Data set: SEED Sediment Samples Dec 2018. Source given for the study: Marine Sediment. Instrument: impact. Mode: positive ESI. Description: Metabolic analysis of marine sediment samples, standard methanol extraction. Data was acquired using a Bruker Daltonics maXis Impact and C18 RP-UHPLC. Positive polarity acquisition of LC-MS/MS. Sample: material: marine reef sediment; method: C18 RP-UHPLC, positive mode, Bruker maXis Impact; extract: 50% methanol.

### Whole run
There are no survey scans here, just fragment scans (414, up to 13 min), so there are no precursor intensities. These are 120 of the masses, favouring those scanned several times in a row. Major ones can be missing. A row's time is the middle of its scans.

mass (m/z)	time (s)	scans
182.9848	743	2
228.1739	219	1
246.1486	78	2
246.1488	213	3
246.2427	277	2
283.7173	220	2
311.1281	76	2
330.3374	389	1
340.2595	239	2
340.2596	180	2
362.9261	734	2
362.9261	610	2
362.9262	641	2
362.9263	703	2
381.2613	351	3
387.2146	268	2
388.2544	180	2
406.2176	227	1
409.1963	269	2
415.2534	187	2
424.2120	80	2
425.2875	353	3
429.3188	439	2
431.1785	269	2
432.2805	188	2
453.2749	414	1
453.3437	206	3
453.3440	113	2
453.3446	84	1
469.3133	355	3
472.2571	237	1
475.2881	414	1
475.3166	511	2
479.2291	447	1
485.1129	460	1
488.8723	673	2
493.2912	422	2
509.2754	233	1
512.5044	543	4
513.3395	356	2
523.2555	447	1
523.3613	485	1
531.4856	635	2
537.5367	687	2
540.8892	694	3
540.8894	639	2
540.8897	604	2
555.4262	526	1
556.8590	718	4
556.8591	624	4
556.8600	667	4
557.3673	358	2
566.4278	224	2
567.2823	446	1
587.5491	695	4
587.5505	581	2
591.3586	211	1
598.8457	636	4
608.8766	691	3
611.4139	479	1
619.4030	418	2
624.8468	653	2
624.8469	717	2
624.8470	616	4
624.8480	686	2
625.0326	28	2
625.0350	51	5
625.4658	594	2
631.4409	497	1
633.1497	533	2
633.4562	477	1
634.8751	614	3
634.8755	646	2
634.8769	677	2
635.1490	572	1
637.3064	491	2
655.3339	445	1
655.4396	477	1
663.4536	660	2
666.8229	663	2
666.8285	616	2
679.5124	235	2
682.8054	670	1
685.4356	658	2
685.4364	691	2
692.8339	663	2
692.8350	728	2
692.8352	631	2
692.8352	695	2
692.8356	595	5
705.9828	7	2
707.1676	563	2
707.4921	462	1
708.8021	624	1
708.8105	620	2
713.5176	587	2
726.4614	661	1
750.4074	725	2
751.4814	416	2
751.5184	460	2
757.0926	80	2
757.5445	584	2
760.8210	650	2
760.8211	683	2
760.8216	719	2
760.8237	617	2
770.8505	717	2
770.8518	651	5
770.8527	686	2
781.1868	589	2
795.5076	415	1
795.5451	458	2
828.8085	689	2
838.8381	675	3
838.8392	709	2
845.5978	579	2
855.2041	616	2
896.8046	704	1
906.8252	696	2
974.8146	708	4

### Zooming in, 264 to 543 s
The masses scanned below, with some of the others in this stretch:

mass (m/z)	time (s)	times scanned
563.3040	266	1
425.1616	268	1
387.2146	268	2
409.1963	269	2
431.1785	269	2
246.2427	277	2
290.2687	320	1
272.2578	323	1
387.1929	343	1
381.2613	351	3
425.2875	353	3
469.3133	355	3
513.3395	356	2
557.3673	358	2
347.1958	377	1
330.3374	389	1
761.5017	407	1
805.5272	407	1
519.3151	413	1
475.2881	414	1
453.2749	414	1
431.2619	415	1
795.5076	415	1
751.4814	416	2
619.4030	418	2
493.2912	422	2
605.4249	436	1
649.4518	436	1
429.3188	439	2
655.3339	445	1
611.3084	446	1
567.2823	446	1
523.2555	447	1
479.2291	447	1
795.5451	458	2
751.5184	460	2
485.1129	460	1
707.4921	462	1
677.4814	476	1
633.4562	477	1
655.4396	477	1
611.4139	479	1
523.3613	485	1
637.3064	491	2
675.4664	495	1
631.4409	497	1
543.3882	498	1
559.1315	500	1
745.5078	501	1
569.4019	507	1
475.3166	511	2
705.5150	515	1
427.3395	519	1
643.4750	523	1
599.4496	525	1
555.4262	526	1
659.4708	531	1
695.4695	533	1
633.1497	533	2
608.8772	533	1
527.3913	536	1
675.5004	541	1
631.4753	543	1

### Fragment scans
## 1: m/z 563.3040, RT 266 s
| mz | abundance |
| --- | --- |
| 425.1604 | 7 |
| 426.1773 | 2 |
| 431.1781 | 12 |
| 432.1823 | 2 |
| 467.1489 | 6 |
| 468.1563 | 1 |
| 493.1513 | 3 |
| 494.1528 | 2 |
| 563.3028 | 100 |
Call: Tentative composition C25H48NaO12+. Another ion of the same compound would help confirm this.

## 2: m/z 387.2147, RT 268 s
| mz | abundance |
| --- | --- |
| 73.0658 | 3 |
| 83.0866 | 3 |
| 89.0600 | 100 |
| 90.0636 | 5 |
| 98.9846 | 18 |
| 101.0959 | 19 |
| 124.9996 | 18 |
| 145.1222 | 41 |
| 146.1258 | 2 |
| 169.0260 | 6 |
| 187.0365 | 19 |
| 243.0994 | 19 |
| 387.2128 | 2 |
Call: [M+H]+ of C16H35O8P, probably bis[2-(2-butoxyethoxy)ethyl] hydrogen phosphate, CCCCOCCOCCOP(=O)(O)OCCOCCOCCCC. (p = 0.70).
Chance of each structure for C16H35O8P [M+H]+: bis[2-(2-butoxyethoxy)ethyl] hydrogen phosphate, CCCCOCCOCCOP(=O)(O)OCCOCCOCCCC (70%) | none of these (30%)
Peak assignments: m/z 89.0600 C4H9O2+ | m/z 98.9846 H4O4P+ | m/z 101.0959 C6H13O+ from *CCOCCCC | m/z 124.9996 C2H6O4P+ | m/z 145.1222 C8H17O2+ from *CCOCCOCCCC | m/z 169.0260 C4H10O5P+ | m/z 187.0365 C4H12O6P+ | m/z 243.0994 C8H20O6P+ from *OP(=O)(O)OCCOCCOCCCC | m/z 387.2128 precursor

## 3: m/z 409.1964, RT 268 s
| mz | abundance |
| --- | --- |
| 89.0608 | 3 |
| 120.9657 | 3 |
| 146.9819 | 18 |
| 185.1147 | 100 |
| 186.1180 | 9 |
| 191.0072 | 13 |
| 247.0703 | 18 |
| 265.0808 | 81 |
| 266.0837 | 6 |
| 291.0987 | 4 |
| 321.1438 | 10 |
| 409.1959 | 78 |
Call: Appears at about the same time as scan 2, and together they fit one molecule, C16H35O8P, as [M+H]+ there and [M+Na]+ here. Tentatively bis[2-(2-butoxyethoxy)ethyl] hydrogen phosphate, CCCCOCCOCCOP(=O)(O)OCCOCCOCCCC (C16H35O8P, [M+Na]+). (p = 0.69).
Chance of each structure for C16H35O8P [M+Na]+: bis[2-(2-butoxyethoxy)ethyl] hydrogen phosphate, CCCCOCCOCCOP(=O)(O)OCCOCCOCCCC (69%) | none of these (31%)
Peak assignments: m/z 146.9819 C2H5NaO4P+ | m/z 185.1147 C8H18NaO3+ | m/z 191.0072 C4H9NaO5P+ | m/z 247.0703 C8H17NaO5P+ | m/z 265.0808 C8H19NaO6P+ | m/z 321.1438 C12H27NaO6P+ | m/z 409.1959 precursor

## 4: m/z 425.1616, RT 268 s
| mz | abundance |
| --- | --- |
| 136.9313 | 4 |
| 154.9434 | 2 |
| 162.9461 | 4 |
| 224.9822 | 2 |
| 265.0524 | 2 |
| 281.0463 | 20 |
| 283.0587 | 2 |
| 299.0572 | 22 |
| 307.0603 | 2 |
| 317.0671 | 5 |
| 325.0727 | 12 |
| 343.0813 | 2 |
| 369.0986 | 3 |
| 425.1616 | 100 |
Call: Reads as metal adduct ion. (p = 0.51)

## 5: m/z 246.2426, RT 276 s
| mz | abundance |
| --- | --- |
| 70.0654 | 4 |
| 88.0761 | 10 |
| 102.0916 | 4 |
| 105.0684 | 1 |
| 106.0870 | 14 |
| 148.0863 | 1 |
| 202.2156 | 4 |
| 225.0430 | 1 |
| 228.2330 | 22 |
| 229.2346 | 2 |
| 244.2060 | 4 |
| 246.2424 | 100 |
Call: The ion is C14H32NO2+. (p = 1.00).
Peak assignments: m/z 202.2156 C12H28NO+ | m/z 246.2424 precursor

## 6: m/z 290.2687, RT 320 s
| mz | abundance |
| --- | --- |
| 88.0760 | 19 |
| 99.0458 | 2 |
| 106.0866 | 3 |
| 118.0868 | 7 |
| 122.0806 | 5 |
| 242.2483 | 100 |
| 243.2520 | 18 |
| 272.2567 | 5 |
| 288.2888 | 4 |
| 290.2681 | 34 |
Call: Likely formula C16H35NO3 ([M+H]+, ion C16H36NO3+). (p = 0.81).
Chance of each structure for C16H35NO3 [M+H]+: N,N-bis(2-hydroxyethyl)dodecan-1-amine oxide, CCCCCCCCCCCC[N+]([O-])(CCO)CCO (46%) | none of these (54%)
Peak assignments: m/z 88.0760 C4H10NO+ | m/z 118.0868 C5H12NO2+ | m/z 122.0806 C4H12NO3+ | m/z 242.2483 C15H32NO+ | m/z 290.2681 precursor

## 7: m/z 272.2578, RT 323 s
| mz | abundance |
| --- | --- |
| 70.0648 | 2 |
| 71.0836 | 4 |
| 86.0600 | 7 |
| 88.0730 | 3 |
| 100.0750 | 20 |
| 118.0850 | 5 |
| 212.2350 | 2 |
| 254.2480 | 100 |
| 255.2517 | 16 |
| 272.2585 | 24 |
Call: Likely formula C16H33NO2 ([M+H]+, ion C16H34NO2+). (p = 0.81).
Chance of each structure for C16H33NO2 [M+H]+: CCCCCCCCCCCCN1CCOC(O)C1 (in silico) (11%) | none of these (89%)
Peak assignments: m/z 86.0600 C4H8NO+ | m/z 100.0750 C5H10NO+ | m/z 254.2480 C16H32NO+ | m/z 272.2585 precursor

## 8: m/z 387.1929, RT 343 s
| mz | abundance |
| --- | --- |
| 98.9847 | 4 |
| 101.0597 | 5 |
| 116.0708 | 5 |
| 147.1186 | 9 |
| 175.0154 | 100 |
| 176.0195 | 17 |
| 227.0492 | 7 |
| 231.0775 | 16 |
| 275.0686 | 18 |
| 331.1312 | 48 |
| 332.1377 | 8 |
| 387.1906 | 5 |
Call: Tentative composition C19H32O6P+. (p = 0.66).
Chance of each structure for C19H31O6P [M+H]+: CC(C)(C)c1ccc(OP2(=O)OCC(CO)(CO)CO2)c(C(C)(C)C)c1 (in silico) (18%) | none of these (82%)
Peak assignments: m/z 98.9847 H4O4P+ | m/z 101.0597 C5H9O2+ | m/z 175.0154 C6H8O4P+ | m/z 231.0775 C10H16O4P+ | m/z 331.1312 C15H24O6P+ | m/z 387.1906 precursor

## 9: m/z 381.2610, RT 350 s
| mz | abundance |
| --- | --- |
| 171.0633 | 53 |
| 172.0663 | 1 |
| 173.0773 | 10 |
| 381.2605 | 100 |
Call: Tentative composition C20H38NaO5+. (p = 0.67).
Peak assignments: m/z 171.0633 C6H12NaO4+ | m/z 173.0773 C6H14NaO4+ | m/z 381.2605 precursor

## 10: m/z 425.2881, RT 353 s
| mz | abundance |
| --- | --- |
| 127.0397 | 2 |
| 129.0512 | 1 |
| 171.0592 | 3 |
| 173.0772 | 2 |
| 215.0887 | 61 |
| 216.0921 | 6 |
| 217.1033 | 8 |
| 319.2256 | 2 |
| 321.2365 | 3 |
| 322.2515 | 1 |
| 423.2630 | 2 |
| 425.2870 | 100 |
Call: Likely formula C22H42O6 ([M+Na]+, ion C22H42NaO6+). (p = 0.75).
Peak assignments: m/z 215.0887 C8H16NaO5+ | m/z 425.2870 precursor

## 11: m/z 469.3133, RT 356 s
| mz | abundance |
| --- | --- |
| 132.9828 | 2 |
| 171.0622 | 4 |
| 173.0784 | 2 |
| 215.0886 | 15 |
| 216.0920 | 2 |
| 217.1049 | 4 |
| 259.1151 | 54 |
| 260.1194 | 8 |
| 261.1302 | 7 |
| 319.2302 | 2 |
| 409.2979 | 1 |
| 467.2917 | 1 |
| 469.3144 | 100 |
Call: Formula candidates: C24H46NaO7+, score 0.43.

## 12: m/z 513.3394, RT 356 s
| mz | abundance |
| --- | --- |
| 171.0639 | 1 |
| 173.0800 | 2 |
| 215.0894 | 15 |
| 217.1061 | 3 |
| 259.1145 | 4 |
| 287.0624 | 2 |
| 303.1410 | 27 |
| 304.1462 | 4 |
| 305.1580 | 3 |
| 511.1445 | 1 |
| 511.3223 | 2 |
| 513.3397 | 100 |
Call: Likely formula C26H50O8 ([M+Na]+, ion C26H50NaO8+). (p = 0.77).
Peak assignments: m/z 173.0800 C8H13O4+ | m/z 215.0894 C8H16NaO5+ | m/z 217.1061 C10H17O5+ | m/z 259.1145 C10H20NaO6+ | m/z 303.1410 C12H24NaO7+ | m/z 305.1580 C14H25O7+ | m/z 513.3397 precursor

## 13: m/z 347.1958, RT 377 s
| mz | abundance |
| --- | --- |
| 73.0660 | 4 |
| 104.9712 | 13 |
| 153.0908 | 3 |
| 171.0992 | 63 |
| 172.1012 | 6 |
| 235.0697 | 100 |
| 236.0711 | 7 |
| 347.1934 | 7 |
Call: Tentative composition C15H33NaO5P+. (p = 0.82).
Peak assignments: m/z 104.9712 H3NaO3P+ | m/z 235.0697 C7H17NaO5P+ | m/z 347.1934 precursor

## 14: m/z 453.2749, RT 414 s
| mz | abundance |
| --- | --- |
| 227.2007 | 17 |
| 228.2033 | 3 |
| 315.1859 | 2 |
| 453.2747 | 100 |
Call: Tentatively Repaglinide, CCOc1cc(CC(=O)NC(CC(C)C)c2ccccc2N2CCCCC2)ccc1C(=O)O (C27H36N2O4, [M+H]+). A better scan would help confirm this. (p = 0.56).
Chance of each structure for C27H36N2O4 [M+H]+: Repaglinide, CCOc1cc(CC(=O)NC(CC(C)C)c2ccccc2N2CCCCC2)ccc1C(=O)O (56%) | none of these (44%)
Peak assignments: m/z 227.2007 C14H27O2+ | m/z 453.2747 precursor

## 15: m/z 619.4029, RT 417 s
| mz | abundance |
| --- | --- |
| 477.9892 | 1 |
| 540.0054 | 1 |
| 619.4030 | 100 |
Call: Tentative composition C30H60NaO11+. A better scan would help confirm this.

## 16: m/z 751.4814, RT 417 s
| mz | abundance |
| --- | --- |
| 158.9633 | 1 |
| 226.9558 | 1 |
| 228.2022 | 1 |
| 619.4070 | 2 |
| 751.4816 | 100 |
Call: Tentative composition C36H72NaO14+. A better scan would help confirm this.

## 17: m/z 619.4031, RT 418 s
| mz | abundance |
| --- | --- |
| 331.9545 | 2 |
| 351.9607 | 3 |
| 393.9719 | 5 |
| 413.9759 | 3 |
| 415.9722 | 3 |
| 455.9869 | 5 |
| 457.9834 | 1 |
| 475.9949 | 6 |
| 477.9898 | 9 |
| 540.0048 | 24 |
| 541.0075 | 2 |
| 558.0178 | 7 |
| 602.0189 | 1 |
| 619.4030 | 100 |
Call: Tentative composition C30H60NaO11+.

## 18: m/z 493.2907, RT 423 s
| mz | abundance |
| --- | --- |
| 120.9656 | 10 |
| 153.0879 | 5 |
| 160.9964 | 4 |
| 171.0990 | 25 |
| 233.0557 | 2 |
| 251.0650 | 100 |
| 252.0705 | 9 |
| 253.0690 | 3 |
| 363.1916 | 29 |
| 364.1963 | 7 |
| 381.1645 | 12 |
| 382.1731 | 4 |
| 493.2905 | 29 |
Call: Likely formula C22H47O8P ([M+Na]+, ion C22H47NaO8P+). (p = 0.82).
Peak assignments: m/z 153.0879 C7H14NaO2+ | m/z 160.9964 C3H7NaO4P+ | m/z 171.0990 C7H16NaO3+ | m/z 251.0650 C7H17NaO6P+ | m/z 363.1916 C15H33NaO6P+ | m/z 381.1645 C14H31NaO8P+ | m/z 493.2905 precursor

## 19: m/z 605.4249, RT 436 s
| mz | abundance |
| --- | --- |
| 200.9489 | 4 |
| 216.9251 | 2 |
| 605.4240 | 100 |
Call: Tentative composition C30H62NaO10+. Another ion of the same compound would help confirm this.

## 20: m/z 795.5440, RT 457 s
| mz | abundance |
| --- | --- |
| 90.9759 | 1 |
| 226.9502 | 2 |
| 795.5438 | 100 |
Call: Tentative composition C39H80NaO14+. Another ion of the same compound would help confirm this.

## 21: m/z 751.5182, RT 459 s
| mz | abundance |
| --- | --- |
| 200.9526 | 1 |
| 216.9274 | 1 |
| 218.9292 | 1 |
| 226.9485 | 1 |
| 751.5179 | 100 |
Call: Tentative composition C37H76NaO13+. Another ion of the same compound would help confirm this.

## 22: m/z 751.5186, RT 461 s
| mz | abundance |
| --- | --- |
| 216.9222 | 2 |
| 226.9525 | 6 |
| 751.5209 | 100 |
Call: The ion is C37H76NaO13+. Another ion of the same compound would help confirm this.

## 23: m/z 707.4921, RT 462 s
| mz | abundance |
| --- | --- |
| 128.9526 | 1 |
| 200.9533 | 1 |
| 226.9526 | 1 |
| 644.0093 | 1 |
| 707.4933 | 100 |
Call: Tentative composition C35H72NaO12+. Another ion of the same compound would help confirm this.

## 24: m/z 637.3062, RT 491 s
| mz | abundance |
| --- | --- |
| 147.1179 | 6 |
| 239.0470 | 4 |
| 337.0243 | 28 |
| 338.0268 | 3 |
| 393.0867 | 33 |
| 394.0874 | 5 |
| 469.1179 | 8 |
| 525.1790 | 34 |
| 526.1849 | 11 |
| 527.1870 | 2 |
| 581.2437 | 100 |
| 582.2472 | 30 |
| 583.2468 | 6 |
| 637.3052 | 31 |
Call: Tentative composition C33H51O8P2+. (p = 0.58).
Chance of each structure for C33H50O8P2 [M+H]+: CC(C)(C)c1ccc(OP2(=O)OCC3(CO2)COP(=O)(Oc2ccc(C(C)(C)C)cc2C(C)(C)C)OC3)c(C(C)(C)C)c1 (47%) | none of these (53%)
Peak assignments: m/z 337.0243 C11H15O8P2+ | m/z 393.0867 C15H23O8P2+ | m/z 469.1179 C21H27O8P2+ | m/z 525.1790 C25H35O8P2+ | m/z 581.2437 C29H43O8P2+ | m/z 637.3052 precursor

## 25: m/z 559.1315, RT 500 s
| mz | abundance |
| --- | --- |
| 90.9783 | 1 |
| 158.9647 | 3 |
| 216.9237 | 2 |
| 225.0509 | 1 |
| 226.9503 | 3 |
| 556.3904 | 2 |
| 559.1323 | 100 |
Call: Reads as siloxane background ion. A better scan would help confirm this. (p = 0.93)

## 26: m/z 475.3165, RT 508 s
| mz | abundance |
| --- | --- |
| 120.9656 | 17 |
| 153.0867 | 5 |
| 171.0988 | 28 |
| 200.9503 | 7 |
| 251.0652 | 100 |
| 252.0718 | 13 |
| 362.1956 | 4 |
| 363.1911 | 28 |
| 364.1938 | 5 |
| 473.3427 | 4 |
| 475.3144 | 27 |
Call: Likely formula C23H49O6P ([M+Na]+, ion C23H49NaO6P+). (p = 0.79).
Peak assignments: m/z 171.0988 C7H16NaO3+ | m/z 251.0652 C7H17NaO6P+ | m/z 363.1911 C15H33NaO6P+ | m/z 475.3144 precursor

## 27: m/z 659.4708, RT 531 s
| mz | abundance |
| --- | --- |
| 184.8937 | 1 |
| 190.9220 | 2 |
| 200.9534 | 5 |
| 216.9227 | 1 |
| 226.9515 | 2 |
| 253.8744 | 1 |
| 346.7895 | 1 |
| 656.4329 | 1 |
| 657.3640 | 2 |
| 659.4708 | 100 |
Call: Tentative composition C34H68NaO10+. Another ion of the same compound would help confirm this.

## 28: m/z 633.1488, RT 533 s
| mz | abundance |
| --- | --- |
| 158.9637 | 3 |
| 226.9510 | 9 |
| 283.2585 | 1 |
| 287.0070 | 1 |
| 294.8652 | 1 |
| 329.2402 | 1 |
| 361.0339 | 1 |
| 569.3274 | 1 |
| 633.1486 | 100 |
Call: Tentative composition C33H31Cl2N4O3S+. A better scan would help confirm this. (p = 0.70).
Chance of each structure for C33H30Cl2N4O3S [M+H]+: Cc1cc(C)c(C2C(C#N)=C(N)N(c3ccc(Cl)c([N+](=O)[O-])c3)C3=C2C(=O)CC(C)(C)C3)cc1CSc1ccc(Cl)cc1 (8%) | Cc1cc(CSc2ccc(Cl)cc2)c(C)c(C2C(C#N)=C(N)N(c3cc([N+](=O)[O-])ccc3Cl)C3=C2C(=O)CC(C)(C)C3)c1 (4%) | Cc1cc(C)c(C2C(C#N)=C(N)N(c3cc([N+](=O)[O-])ccc3Cl)C3=C2C(=O)CC(C)(C)C3)cc1CSc1ccc(Cl)cc1 (4%) | Cc1cc(C)c(C2C(C#N)=C(N)N(c3ccc(Cl)cc3[N+](=O)[O-])C3=C2C(=O)CC(C)(C)C3)cc1CSc1ccc(Cl)cc1 (3%) | Cc1cc(CSc2ccc(Cl)cc2)c(C)c(C2C(C#N)=C(N)N(c3ccc(Cl)c([N+](=O)[O-])c3)C3=C2C(=O)CC(C)(C)C3)c1 (3%) | none of these (78%)

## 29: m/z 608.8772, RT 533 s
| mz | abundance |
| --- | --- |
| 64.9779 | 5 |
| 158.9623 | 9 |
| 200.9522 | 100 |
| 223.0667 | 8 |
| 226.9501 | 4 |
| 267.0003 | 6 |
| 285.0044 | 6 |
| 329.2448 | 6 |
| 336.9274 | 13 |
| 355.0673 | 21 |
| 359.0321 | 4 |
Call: Reads as inorganic or metal-containing ion. (p = 0.80)

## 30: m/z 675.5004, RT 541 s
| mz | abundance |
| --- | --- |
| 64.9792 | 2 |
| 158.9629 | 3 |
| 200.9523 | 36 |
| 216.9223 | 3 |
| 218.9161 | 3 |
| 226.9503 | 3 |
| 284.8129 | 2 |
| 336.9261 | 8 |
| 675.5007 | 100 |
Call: Reads as inorganic or metal-containing ion. (p = 0.80)

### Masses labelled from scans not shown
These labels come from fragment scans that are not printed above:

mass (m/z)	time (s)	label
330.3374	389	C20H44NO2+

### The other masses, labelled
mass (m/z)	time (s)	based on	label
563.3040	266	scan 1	tentatively C25H48NaO12+
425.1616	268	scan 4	probably a metal adduct ion
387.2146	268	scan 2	likely bis[2-(2-butoxyethoxy)ethyl] hydrogen phosphate, C16H35O8P [M+H]+, usually a lab contaminant
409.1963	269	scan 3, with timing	probably [M+Na]+ of the molecule that gives 387.2146 (C16H35O8P), usually a lab contaminant
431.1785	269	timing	probably [M+2Na-H]+ of the molecule that gives 387.2146 (C16H35O8P), usually a lab contaminant
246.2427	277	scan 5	C14H32NO2+
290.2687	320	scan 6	probably C16H35NO3 [M+H]+
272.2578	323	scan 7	probably C16H33NO2 [M+H]+
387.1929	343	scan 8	tentatively C19H32O6P+
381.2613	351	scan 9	tentatively C20H38NaO5+, in a PEG-type series, so probably a contaminant
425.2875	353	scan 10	probably C22H42O6 [M+Na]+, in a PEG-type series, so probably a contaminant
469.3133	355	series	probably a PEG-type polymer or detergent, in a series with steps of C2H4O
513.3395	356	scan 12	probably C26H50O8 [M+Na]+, in a PEG-type series, so probably a contaminant
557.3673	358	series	probably a PEG-type polymer or detergent, in a series with steps of C2H4O
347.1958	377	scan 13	tentatively C15H33NaO5P+
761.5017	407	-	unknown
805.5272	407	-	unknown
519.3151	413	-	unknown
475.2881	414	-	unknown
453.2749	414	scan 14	tentatively Repaglinide, C27H36N2O4 [M+H]+
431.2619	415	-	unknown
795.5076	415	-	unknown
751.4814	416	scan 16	tentatively C36H72NaO14+
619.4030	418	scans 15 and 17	tentatively C30H60NaO11+
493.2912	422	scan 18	probably C22H47O8P [M+Na]+
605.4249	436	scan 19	tentatively C30H62NaO10+
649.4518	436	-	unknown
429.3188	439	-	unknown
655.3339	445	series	probably a PEG-type polymer or detergent, in a series with steps of C2H4O
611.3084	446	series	probably a PEG-type polymer or detergent, in a series with steps of C2H4O
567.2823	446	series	probably a PEG-type polymer or detergent, in a series with steps of C2H4O
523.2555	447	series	probably a PEG-type polymer or detergent, in a series with steps of C2H4O
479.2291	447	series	probably a PEG-type polymer or detergent, in a series with steps of C2H4O
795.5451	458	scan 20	tentatively C39H80NaO14+
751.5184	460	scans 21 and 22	tentatively C37H76NaO13+
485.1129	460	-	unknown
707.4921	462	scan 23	tentatively C35H72NaO12+
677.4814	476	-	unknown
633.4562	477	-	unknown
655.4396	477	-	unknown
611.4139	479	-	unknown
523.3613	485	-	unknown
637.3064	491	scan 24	tentatively C33H51O8P2+
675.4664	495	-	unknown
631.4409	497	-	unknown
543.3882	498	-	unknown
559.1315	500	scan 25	probably a siloxane background ion
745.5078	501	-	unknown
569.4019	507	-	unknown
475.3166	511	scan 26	probably C23H49O6P [M+Na]+
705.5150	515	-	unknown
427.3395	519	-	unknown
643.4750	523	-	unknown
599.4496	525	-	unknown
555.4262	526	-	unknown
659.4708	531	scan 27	tentatively C34H68NaO10+
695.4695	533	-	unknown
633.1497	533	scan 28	tentatively C33H31Cl2N4O3S+
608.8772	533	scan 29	probably an inorganic or metal-containing ion
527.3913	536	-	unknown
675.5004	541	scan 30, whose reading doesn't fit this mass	unknown
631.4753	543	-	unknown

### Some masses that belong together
- At 268 s, 3 masses probably come from one molecule, likely bis[2-(2-butoxyethoxy)ethyl] hydrogen phosphate (C16H35O8P), usually a lab contaminant: 387.2146 [M+H]+, 409.1963 [M+Na]+ and 431.1785 [M+2Na-H]+.